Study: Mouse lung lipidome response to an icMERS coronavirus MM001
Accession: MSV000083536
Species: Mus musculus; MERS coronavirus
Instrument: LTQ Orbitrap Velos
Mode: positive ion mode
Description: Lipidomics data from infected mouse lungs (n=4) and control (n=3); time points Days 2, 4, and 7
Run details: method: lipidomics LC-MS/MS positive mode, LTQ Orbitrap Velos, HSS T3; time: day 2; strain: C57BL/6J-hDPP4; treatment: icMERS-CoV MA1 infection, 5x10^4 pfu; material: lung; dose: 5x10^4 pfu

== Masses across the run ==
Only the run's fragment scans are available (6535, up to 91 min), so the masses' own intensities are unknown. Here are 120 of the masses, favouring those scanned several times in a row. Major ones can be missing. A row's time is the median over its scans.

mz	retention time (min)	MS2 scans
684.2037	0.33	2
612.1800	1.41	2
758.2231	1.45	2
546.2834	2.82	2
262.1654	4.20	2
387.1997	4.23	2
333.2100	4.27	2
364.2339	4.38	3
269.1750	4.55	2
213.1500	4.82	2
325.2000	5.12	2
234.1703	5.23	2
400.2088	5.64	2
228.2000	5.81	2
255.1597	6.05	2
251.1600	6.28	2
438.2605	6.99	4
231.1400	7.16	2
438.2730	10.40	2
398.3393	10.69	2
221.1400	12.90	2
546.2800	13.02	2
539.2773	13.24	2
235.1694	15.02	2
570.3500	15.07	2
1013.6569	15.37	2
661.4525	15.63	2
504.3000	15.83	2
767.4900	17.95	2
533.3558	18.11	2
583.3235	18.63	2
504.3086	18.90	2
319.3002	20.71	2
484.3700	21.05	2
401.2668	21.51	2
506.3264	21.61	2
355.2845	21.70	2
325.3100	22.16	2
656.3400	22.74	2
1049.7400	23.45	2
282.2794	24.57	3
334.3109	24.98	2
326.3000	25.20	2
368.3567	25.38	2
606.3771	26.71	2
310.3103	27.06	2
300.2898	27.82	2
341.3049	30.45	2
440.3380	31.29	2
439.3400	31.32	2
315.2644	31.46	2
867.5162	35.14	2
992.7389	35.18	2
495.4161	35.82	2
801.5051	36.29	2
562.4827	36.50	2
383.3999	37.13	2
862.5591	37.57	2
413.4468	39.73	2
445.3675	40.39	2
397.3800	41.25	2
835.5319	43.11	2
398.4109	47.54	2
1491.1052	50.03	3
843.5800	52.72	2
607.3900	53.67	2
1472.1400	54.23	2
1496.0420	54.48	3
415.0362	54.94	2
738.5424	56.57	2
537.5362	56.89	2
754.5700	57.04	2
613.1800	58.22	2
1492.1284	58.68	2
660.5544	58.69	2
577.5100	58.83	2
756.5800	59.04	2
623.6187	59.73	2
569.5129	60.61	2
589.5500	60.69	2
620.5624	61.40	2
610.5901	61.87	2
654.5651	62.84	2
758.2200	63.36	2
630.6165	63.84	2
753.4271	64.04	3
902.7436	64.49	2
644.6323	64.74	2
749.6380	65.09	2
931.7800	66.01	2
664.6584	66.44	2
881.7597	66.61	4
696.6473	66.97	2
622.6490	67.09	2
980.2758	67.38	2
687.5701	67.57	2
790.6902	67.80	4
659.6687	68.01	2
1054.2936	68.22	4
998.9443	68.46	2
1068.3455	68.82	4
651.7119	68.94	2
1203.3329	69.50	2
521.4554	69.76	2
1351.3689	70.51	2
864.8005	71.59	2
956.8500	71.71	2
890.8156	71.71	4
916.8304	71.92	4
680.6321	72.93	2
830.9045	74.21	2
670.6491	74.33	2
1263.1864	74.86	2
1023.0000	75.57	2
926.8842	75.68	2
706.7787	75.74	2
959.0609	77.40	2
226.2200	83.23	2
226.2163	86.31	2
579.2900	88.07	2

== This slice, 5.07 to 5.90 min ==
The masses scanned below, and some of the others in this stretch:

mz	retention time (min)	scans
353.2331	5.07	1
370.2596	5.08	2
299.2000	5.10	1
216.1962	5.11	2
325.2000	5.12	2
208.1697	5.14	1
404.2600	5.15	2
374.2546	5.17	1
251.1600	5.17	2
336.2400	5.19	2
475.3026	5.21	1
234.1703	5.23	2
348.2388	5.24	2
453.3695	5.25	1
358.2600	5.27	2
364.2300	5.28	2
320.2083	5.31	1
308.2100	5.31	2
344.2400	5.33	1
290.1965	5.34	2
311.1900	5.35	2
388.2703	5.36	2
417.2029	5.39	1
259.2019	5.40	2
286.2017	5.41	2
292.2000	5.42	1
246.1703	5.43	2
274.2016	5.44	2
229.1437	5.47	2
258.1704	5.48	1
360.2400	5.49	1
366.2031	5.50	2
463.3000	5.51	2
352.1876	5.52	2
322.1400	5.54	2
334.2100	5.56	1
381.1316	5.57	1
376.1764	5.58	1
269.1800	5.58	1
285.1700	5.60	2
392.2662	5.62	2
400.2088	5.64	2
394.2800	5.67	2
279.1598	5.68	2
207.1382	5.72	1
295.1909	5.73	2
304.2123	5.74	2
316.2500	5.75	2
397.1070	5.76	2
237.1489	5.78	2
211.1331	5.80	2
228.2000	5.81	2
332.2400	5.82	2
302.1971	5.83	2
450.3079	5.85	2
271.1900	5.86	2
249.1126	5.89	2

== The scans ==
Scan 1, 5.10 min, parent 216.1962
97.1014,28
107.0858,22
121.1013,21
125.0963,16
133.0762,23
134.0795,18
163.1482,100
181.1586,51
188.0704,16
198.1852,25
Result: Level 3: related to the [M+H]+ ion of 3-hydroxylauric acid, CCCCCCCCCC(O)CC(=O)O, with +HN -O (-0.9840 Da). That gives C12H25NO2 ([M+H]+). Treat the relationship as a lead only.
Peak assignments: 198.1852: C12H24NO+ (H2O lost) | 181.1586: C12H21O+ (H2O + NH3 lost) | 163.1482: C12H19+ (2 H2O + NH3 lost) | 121.1013: C9H13+ | 107.0858: C8H11+ | 97.1014: C7H13+

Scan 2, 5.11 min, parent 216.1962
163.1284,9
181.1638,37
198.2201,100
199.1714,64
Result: Composition C12H26NO2+; not identified further. Much of the strong signal is not assigned to this ion.

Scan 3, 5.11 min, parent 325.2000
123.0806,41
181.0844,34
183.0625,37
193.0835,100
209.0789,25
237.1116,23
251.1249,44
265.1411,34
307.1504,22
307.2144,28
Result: Unknown.

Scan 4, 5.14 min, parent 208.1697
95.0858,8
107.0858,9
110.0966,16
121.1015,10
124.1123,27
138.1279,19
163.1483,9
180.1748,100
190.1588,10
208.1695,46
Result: Composition C13H22NO+; not identified further.
Peak assignments: 208.1695: C13H22NO+ precursor | 190.1588: C13H20N+ (H2O lost) | 180.1748: C12H22N+ (CO lost) | 163.1483: C12H19+ (CH3NO lost) | 138.1279: C9H16N+ (C4H6O lost) | 124.1123: C8H14N+ (C5H8O lost) | 121.1015: C9H13+ (C4H9NO lost) | 110.0966: C7H12N+ (C6H10O lost) | 107.0858: C8H11+ | 95.0858: C7H11+

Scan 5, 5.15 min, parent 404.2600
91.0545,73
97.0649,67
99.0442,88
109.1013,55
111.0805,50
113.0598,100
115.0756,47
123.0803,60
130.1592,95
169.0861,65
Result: Small ions: 130.1592 C8H20N+, 109.1013 C8H13+, 91.0545 C7H7+. Often a marker: 91.0545 (benzyl or tropylium); isomers are possible.

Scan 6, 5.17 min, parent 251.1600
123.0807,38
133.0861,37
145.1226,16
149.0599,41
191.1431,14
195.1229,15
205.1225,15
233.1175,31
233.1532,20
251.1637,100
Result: Candidate ion formulas, none certain: C10H23N2O5+ 0.12.

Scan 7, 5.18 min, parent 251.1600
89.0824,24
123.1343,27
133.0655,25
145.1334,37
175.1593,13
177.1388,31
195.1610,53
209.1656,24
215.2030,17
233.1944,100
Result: No annotation.

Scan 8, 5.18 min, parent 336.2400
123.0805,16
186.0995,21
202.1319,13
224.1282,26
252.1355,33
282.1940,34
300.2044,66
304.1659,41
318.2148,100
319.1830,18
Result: No confident match or formula.

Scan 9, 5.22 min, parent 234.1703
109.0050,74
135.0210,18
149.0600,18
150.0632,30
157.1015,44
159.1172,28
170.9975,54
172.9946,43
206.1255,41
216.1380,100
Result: No confident match or formula.

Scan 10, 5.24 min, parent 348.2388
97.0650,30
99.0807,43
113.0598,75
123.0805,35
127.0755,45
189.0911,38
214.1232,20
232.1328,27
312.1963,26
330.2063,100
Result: Candidate ion formulas, none certain: C17H34NO6+ 0.32.

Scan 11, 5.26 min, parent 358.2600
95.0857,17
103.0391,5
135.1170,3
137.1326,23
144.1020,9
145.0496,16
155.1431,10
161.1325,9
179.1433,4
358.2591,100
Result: Small ions: 137.1326 C10H17+, 135.1170 C10H15+, 103.0391 C4H7O3+, 95.0857 C7H11+.

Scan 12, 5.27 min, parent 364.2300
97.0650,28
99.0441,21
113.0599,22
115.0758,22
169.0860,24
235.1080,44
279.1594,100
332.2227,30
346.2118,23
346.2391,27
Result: No annotation.

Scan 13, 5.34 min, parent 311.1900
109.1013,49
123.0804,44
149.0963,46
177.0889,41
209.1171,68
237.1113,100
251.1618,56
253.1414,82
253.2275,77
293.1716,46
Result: Small ions: 109.1013 C8H13+.

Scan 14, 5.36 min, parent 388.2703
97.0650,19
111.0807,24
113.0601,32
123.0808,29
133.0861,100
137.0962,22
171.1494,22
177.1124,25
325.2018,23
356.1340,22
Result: Candidate ion formulas, none certain: C20H38NO6+ 0.21.

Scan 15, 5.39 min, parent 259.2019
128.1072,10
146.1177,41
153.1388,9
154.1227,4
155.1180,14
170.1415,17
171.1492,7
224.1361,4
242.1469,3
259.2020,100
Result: Ion formula probably C13H27N2O3+.
Peak assignments: 259.2020: C13H27N2O3+ precursor | 171.1492: C9H19N2O+ (C4H8O2 lost) | 155.1180: C8H15N2O+ | 154.1227: C9H16NO+ | 153.1388: C9H17N2+ | 146.1177: C7H16NO2+ | 128.1072: C7H14NO+

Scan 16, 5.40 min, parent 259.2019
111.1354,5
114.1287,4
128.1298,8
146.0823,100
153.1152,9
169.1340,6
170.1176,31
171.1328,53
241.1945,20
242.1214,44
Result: Ion formula probably C13H27N2O3+.
Peak assignments: 170.1176: C9H16NO2+ (C4H11NO lost) | 169.1340: C9H17N2O+ (C4H10O2 lost) | 146.0823: C6H12NO3+ | 114.1287: C7H16N+

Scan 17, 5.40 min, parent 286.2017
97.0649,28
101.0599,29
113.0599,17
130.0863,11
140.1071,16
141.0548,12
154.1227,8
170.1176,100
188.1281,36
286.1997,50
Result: Ion formula probably C15H28NO4+.
Peak assignments: 286.1997: C15H28NO4+ precursor | 188.1281: C9H18NO3+ (C6H10O lost) | 170.1176: C9H16NO2+ | 154.1227: C9H16NO+ | 141.0548: C7H9O3+ | 140.1071: C8H14NO+ | 130.0863: C6H12NO2+ | 113.0599: C6H9O2+ | 101.0599: C5H9O2+ | 97.0649: C6H9O+

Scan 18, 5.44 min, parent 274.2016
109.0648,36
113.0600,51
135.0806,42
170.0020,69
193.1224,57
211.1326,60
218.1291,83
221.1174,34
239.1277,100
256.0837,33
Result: No annotation.

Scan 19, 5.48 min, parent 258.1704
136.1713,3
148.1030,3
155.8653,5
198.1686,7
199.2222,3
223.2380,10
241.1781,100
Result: Ion formula probably C13H24NO4+. A better scan would help confirm this. Much of the strong signal is not assigned to this ion.

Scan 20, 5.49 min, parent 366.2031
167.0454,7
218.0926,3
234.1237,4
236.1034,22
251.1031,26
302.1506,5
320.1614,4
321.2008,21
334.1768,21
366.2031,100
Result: Ion formula probably C18H28N3O5+.
Peak assignments: 366.2031: C18H28N3O5+ precursor | 334.1768: C17H24N3O4+ (CH4O lost) | 320.1614: C16H22N3O4+ (C2H6O lost) | 302.1506: C16H20N3O3+ | 251.1031: C12H15N2O4+ | 236.1034: C11H14N3O3+ | 234.1237: C12H16N3O2+ | 218.0926: C11H12N3O2+ | 167.0454: C7H7N2O3+

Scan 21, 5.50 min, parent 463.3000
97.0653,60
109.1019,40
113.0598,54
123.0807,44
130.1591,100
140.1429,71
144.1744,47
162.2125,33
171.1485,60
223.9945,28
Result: Small ions: 144.1744 C9H22N+, 140.1429 C9H18N+, 130.1591 C8H20N+, 109.1019 C8H13+. Candidate ion formulas, none certain: C22H43N2O8+ 0.17.

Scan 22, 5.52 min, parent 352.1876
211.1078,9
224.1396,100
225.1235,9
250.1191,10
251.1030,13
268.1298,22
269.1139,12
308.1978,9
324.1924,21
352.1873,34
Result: Losses from the precursor: CO to 324.1924. Candidate ion formulas, none certain: C17H26N3O5+ 0.35.

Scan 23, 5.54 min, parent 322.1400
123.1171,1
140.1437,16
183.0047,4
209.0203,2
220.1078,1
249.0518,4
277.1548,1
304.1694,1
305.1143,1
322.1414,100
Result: Candidate ion formulas, none certain: C15H20N3O5+ 0.76. Under C15H20N3O5+: assigned ions: 305.1143 C15H17N2O5+, 249.0518 C11H9N2O5+, 220.1078 C11H14N3O2+, 209.0203 C8H5N2O5+, 123.1171 C9H15+.

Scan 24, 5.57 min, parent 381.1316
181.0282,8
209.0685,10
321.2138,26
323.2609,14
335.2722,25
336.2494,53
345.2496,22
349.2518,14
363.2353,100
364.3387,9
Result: Ion formula probably C20H22NaO6+. Another ion of the same compound would help confirm this. Much of the strong signal is not assigned to this ion.

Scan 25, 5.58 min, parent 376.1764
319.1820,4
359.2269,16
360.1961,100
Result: Ion formula probably C20H26NO6+. A better scan would help confirm this. Much of the strong signal is not assigned to this ion.

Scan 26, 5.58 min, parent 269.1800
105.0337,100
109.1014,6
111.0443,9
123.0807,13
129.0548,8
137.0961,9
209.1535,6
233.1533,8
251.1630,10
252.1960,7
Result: Small ions: 109.1014 C8H13+.

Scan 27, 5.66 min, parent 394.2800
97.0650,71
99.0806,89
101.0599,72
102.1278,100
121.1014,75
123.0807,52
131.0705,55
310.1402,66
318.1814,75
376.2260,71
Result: Small ions: 121.1014 C9H13+, 102.1278 C6H16N+.

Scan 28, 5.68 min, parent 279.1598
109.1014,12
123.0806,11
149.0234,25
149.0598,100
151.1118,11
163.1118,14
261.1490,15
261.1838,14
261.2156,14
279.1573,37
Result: Composition C16H23O4+; not identified further.
Peak assignments: 279.1573: C16H23O4+ precursor | 261.1490: C16H21O3+ (H2O lost) | 163.1118: C11H15O+ | 151.1118: C10H15O+ | 149.0598: C9H9O2+ | 149.0234: C8H5O3+ | 123.0806: C8H11O+ | 109.1014: C8H13+

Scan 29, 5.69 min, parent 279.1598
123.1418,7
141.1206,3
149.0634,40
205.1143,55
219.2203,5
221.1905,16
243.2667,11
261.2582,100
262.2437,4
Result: Composition C16H23O4+; not identified further. A better scan would help confirm this. Much of the strong signal is not assigned to this ion.

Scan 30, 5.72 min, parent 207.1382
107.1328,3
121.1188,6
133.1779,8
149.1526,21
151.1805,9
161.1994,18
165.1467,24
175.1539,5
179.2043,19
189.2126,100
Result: Composition C13H19O2+; not identified further. A better scan would help confirm this. Much of the strong signal is not assigned to this ion.

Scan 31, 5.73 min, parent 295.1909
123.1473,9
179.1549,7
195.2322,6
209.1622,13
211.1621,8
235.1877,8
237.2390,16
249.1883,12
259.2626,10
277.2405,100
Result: Composition C17H27O4+; not identified further. A better scan would help confirm this. Much of the strong signal is not assigned to this ion.

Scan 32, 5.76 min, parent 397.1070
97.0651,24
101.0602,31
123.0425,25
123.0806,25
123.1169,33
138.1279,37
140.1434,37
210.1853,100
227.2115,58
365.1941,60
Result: Small ions: 140.1434 C9H18N+, 138.1279 C9H16N+, 123.1169 C9H15+.

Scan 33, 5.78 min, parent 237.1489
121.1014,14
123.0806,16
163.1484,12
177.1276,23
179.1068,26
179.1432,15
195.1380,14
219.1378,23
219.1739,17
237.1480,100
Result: Level 4: C14H21O3+.
Peak assignments: 237.1480: C14H21O3+ precursor | 219.1378: C14H19O2+ (H2O lost) | 195.1380: C12H19O2+ (C2H2O lost) | 179.1432: C12H19O+ (C2H2O2 lost) | 179.1068: C11H15O2+ (C3H6O lost) | 177.1276: C12H17O+ (C2H4O2 lost) | 163.1484: C12H19+ (C2H2O3 lost) | 123.0806: C8H11O+ | 121.1014: C9H13+

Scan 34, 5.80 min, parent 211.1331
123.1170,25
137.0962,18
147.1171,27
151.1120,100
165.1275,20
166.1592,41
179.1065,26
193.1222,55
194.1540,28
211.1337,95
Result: Ion C12H19O3+, likely [M+H]+ of C12H18O3; structure open.
Peak assignments: 211.1337: C12H19O3+ precursor | 193.1222: C12H17O2+ (H2O lost) | 179.1065: C11H15O2+ (CH4O lost) | 165.1275: C11H17O+ (CH2O2 lost) | 151.1120: C10H15O+ (C2H4O2 lost) | 147.1171: C11H15+ (CH2O2 + H2O lost) | 137.0962: C9H13O+ (C3H6O2 lost) | 123.1170: C9H15+ (C3H4O3 lost)

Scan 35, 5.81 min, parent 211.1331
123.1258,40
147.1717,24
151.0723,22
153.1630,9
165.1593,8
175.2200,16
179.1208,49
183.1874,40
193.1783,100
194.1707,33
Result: Composition C12H19O3+; not identified further. A better scan would help confirm this. Much of the strong signal is not assigned to this ion.

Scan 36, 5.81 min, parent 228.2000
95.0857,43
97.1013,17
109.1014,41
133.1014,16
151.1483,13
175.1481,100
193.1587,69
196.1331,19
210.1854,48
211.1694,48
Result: Unassigned.

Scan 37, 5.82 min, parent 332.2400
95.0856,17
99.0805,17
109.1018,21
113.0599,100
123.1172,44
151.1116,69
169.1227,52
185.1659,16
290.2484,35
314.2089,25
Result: Small ions: 123.1172 C9H15+, 109.1018 C8H13+, 95.0856 C7H11+. Candidate ion formulas, none certain: C17H34NO5+ 0.12.

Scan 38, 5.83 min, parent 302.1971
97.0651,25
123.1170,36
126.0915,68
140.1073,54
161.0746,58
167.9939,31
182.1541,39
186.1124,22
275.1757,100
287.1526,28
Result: Small ions: 123.1170 C9H15+.

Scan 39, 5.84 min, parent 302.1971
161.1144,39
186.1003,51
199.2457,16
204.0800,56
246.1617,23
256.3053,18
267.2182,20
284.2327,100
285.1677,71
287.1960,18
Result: No confident match or formula.

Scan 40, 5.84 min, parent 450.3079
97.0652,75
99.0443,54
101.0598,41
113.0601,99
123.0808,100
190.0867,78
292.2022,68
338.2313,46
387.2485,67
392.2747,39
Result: Ion formula probably C26H41N3NaO2+.
Peak assignments: 190.0867: C11H12NO2+ | 123.0808: C8H11O+ | 113.0601: C6H9O2+ | 101.0598: C5H9O2+ | 99.0443: C5H7O2+ | 97.0652: C6H9O+
Candidates for C26H41N3O2 [M+Na]+, with the chance of each: N=C(N)C1CCCN1C(=O)c1ccc(CCCCCCCOCC2CCCCC2)cc1 7% | CCCNC(=O)N(C1CC1)C1CCC2C3CCC4N(C)C(=O)C=CC4(C)C3CCC21C 6% | CC(C)NC(=O)N(C1CC1)C1CCC2C3CCC4N(C)C(=O)C=CC4(C)C3CCC21C 3% | other 84%

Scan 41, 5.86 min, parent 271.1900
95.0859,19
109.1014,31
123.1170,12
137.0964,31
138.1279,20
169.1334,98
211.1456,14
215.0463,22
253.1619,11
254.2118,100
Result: Ion formula probably C15H27O4+. The call may need more than this one scan.

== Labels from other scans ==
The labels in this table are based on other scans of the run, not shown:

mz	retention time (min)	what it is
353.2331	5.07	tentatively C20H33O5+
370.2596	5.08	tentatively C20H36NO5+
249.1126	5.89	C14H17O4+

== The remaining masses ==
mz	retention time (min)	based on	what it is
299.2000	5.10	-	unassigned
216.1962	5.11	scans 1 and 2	probably C12H25NO2 [M+H]+
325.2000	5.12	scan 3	unassigned
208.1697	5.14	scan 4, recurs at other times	C13H22NO+ (perhaps background, or a peak's tail)
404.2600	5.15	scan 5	unassigned
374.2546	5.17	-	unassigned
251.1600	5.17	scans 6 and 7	unassigned
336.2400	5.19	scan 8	unassigned
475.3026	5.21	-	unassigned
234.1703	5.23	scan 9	unassigned
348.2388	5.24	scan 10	unassigned
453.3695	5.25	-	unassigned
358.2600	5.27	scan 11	unassigned
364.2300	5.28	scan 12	unassigned
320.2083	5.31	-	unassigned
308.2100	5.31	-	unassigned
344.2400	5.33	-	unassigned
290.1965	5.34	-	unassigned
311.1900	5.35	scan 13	unassigned
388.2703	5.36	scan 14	unassigned
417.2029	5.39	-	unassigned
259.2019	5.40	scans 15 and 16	tentatively C13H27N2O3+
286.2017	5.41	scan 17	tentatively C15H28NO4+
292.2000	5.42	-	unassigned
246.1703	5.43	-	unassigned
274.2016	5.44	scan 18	unassigned
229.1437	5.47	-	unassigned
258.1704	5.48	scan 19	tentatively C13H24NO4+ (the spectrum may be mixed)
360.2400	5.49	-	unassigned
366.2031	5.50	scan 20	tentatively C18H28N3O5+
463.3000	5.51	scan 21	unassigned
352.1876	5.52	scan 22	unassigned
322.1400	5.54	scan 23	unassigned
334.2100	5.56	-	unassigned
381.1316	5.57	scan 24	tentatively C20H22NaO6+ (the spectrum may be mixed)
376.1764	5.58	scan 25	tentatively C20H26NO6+ (the spectrum may be mixed)
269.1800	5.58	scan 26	unassigned
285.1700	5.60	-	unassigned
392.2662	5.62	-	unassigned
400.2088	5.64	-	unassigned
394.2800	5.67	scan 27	unassigned
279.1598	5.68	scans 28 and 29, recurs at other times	C16H23O4+ (perhaps background, or a peak's tail)
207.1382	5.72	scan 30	probably C13H19O2+ (the spectrum may be mixed)
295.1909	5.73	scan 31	probably C17H27O4+ (the spectrum may be mixed)
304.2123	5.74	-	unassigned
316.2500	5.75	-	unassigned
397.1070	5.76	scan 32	unassigned
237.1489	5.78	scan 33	C14H21O3+
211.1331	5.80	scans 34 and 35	probably C12H18O3 [M+H]+
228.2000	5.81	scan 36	unassigned
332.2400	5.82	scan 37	unassigned
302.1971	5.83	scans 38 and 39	unassigned
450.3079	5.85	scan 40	tentatively C26H41N3NaO2+
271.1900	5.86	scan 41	tentatively C15H27O4+